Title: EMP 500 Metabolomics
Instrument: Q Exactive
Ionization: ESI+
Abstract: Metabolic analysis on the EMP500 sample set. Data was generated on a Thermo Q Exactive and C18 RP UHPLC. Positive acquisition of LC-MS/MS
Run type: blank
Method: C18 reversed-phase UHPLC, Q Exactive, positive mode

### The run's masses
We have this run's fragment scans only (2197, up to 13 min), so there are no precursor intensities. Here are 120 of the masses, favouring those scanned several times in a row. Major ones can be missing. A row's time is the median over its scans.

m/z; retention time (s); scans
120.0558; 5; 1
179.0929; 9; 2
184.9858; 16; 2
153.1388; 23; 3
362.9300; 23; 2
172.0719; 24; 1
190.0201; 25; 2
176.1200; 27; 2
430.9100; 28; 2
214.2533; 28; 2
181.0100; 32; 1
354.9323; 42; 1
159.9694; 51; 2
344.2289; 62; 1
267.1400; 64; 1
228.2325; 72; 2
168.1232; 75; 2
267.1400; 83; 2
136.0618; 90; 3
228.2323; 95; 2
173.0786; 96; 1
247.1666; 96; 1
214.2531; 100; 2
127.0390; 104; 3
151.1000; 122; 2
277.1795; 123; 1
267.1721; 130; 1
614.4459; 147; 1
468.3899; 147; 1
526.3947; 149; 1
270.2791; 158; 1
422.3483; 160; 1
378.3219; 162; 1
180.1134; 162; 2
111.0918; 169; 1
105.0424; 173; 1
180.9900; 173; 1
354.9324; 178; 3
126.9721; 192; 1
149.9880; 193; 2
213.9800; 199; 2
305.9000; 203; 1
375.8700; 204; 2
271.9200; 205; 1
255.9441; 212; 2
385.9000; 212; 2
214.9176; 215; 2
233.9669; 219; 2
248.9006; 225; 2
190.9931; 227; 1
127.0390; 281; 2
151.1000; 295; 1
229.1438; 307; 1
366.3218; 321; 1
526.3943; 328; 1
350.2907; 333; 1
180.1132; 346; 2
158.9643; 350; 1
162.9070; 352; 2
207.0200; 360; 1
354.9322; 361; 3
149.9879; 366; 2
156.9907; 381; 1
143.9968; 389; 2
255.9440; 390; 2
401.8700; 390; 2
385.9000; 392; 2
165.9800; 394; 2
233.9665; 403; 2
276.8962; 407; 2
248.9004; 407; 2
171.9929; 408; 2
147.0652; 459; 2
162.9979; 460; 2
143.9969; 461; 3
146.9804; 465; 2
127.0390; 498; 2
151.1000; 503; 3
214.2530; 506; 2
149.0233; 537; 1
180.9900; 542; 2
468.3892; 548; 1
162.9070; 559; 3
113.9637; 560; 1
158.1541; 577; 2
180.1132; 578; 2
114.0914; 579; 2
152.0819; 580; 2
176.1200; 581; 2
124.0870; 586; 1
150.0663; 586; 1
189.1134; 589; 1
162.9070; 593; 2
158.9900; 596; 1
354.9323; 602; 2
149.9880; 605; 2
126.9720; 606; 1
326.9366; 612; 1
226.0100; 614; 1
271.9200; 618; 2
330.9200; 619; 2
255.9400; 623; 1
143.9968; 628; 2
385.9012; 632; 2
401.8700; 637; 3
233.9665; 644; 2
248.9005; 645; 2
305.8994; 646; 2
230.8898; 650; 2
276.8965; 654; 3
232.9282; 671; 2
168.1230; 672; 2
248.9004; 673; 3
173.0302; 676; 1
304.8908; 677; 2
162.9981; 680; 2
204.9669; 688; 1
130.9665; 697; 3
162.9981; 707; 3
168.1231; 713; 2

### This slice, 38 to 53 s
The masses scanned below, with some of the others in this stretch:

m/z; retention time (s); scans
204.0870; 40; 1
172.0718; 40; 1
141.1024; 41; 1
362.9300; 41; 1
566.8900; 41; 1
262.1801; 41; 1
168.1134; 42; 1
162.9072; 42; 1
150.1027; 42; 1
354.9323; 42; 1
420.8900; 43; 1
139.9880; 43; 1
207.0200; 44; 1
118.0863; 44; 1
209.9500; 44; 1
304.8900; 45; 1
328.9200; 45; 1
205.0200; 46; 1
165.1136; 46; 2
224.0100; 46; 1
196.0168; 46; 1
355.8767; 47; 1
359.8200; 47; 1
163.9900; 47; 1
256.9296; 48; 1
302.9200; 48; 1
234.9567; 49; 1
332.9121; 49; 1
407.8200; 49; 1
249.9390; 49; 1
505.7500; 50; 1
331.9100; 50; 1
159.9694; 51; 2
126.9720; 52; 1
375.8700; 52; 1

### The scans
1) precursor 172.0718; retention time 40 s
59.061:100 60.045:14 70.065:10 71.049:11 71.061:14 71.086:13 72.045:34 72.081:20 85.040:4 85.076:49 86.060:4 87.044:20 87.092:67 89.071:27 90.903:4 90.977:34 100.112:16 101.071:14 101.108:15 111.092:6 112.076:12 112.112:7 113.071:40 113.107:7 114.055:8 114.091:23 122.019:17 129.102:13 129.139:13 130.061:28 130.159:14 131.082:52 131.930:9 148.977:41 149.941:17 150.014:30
Likely formula C6H9N3O3 ([M+H]+, ion C6H10N3O3+).
Annotated peaks: 130.061 C4H8N3O2+ (loss of C2H2O); 114.055 C5H8NO2+ (loss of CH2N2O); 113.071 C5H9N2O+ (loss of CHNO2); 101.071 C4H9N2O+ (loss of C2HNO2); 89.071 C3H9N2O+ (loss of C3HNO2); 87.044 C4H7O2+ (loss of C2H3N3O); 86.060 C4H8NO+ (loss of C2H2N2O2); 85.076 C4H9N2+ (loss of C2HNO3); 85.040 C3H5N2O+ (loss of C3H5NO2); 72.081 C4H10N+ (loss of C2N2O3); 72.045 C3H6NO+; 71.061 C3H7N2+; 71.049 C4H7O+; 70.065 C4H8N+; 60.045 C2H6NO+; 59.061 C2H7N2+
Possible structures for C6H9N3O3 [M+H]+ (probability): CC(=O)NC1CNC(=O)NC1=O (in silico) (7%); N-[(2,5-dioxoimidazolidin-4-yl)methyl]acetamide, CC(=O)NCC1NC(=O)NC1=O (6%); N-(3-methyl-2,5-dioxoimidazolidin-4-yl)acetamide, CC(=O)NC1C(=O)NC(=O)N1C (4%); other (83%)

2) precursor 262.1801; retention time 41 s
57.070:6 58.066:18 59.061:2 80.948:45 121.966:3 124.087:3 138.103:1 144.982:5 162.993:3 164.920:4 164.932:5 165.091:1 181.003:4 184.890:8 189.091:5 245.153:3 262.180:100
Tentative composition C16H24NO2+. The call may need more than this one scan.

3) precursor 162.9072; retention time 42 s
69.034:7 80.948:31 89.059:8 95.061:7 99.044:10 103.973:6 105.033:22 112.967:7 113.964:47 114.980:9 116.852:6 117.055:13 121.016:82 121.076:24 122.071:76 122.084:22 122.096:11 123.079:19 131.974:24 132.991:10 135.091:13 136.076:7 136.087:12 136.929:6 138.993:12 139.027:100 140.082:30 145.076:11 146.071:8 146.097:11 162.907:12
No confident formula. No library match.

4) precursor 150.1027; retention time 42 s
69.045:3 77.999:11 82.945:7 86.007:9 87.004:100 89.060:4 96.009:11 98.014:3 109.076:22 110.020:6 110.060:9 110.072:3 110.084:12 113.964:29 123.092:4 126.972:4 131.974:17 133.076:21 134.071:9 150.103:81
Ion formula C8H12N3+; adduct and structure open. A better scan would help confirm this.

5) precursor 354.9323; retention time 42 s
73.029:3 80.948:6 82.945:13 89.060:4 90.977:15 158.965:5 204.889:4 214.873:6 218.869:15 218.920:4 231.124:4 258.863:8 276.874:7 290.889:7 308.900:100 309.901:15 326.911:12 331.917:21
Likely inorganic or metal-containing ion.

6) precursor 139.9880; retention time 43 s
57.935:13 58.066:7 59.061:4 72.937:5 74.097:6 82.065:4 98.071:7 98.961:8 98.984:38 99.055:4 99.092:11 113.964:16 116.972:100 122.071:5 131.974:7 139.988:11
Likely inorganic or metal-containing ion.

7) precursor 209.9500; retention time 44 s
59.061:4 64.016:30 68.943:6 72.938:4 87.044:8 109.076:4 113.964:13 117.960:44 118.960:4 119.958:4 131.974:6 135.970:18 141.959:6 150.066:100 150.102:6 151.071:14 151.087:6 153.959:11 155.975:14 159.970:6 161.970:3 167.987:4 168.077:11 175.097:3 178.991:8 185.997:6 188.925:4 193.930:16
No confident formula. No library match.

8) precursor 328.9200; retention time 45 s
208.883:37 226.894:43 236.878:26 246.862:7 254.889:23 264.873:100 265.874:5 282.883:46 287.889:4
Likely inorganic or metal-containing ion.

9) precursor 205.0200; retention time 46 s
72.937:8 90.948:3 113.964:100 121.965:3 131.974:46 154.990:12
Likely inorganic or metal-containing ion.

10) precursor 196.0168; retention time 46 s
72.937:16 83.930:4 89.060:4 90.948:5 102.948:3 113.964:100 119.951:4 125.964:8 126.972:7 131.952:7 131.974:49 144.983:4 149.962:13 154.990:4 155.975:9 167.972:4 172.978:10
Likely inorganic or metal-containing ion.

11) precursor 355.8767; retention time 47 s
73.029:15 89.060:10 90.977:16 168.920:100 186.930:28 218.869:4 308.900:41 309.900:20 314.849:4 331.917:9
Likely inorganic or metal-containing ion.

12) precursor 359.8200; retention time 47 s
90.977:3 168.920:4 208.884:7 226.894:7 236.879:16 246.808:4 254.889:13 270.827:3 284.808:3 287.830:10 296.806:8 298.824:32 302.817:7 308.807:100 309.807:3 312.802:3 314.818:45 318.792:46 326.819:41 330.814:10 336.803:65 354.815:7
Likely inorganic or metal-containing ion.

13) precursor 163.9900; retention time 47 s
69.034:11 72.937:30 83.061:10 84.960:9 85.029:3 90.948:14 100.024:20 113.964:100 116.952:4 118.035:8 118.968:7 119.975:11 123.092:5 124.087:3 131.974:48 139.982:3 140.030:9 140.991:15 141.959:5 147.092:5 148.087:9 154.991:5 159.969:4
Likely inorganic or metal-containing ion.

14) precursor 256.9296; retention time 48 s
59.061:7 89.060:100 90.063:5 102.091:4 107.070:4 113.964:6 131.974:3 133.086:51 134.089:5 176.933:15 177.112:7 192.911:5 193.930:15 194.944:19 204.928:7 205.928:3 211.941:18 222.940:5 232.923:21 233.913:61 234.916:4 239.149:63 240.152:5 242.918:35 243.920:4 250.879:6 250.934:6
Tentative composition C4H9Cl3O4P+. Much of the strong signal is not assigned to this ion.

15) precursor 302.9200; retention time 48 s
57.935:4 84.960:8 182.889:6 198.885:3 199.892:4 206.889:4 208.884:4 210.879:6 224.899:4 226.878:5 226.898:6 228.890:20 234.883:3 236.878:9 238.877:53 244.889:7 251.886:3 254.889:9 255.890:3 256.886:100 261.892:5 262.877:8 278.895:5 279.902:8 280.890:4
Likely inorganic or metal-containing ion.

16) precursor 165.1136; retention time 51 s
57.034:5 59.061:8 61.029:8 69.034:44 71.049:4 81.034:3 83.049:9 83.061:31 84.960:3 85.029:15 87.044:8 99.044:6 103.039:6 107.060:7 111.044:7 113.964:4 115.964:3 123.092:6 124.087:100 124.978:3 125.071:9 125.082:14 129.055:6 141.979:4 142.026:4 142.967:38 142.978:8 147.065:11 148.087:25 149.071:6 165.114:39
Tentative composition C8H13N4+.
Annotated peaks: 165.114 C8H13N4+ precursor; 148.087 C8H10N3+ (loss of NH3); 125.082 C5H9N4+ (loss of C3H4); 124.087 C6H10N3+ (loss of C2H3N); 123.092 C7H11N2+ (loss of CH2N2); 107.060 C6H7N2+ (loss of C2H6N2); 83.061 C4H7N2+ (loss of C4H6N2); 59.061 C2H7N2+

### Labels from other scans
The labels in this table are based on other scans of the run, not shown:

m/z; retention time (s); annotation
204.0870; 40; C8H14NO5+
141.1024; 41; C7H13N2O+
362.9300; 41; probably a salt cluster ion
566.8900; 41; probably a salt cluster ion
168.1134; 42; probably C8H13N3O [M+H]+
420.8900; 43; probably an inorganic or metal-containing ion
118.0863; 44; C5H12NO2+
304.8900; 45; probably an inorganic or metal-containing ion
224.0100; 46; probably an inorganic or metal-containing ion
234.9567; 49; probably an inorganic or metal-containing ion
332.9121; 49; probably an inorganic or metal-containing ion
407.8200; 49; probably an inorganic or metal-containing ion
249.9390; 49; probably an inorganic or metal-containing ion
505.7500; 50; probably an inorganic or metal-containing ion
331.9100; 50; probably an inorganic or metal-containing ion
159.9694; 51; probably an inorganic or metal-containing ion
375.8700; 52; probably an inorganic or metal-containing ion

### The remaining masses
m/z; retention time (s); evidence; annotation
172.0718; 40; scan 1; probably C6H9N3O3 [M+H]+
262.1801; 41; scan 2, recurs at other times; tentatively C16H24NO2+ (perhaps background, or a peak's tail)
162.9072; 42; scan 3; unknown
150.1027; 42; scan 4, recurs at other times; probably C8H12N3+ (perhaps background, or a peak's tail)
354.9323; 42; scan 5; probably an inorganic or metal-containing ion
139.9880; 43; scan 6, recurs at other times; probably an inorganic or metal-containing ion (perhaps background, or a peak's tail)
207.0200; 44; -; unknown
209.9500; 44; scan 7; unknown
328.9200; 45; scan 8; probably an inorganic or metal-containing ion
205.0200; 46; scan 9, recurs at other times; probably an inorganic or metal-containing ion (perhaps background, or a peak's tail)
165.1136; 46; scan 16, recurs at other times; tentatively C8H13N4+ (perhaps background, or a peak's tail)
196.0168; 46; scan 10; probably an inorganic or metal-containing ion
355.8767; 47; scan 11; probably an inorganic or metal-containing ion
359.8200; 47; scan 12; probably an inorganic or metal-containing ion
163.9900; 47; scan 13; probably an inorganic or metal-containing ion
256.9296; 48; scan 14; tentatively C4H9Cl3O4P+ (the spectrum may be mixed)
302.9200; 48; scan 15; probably an inorganic or metal-containing ion
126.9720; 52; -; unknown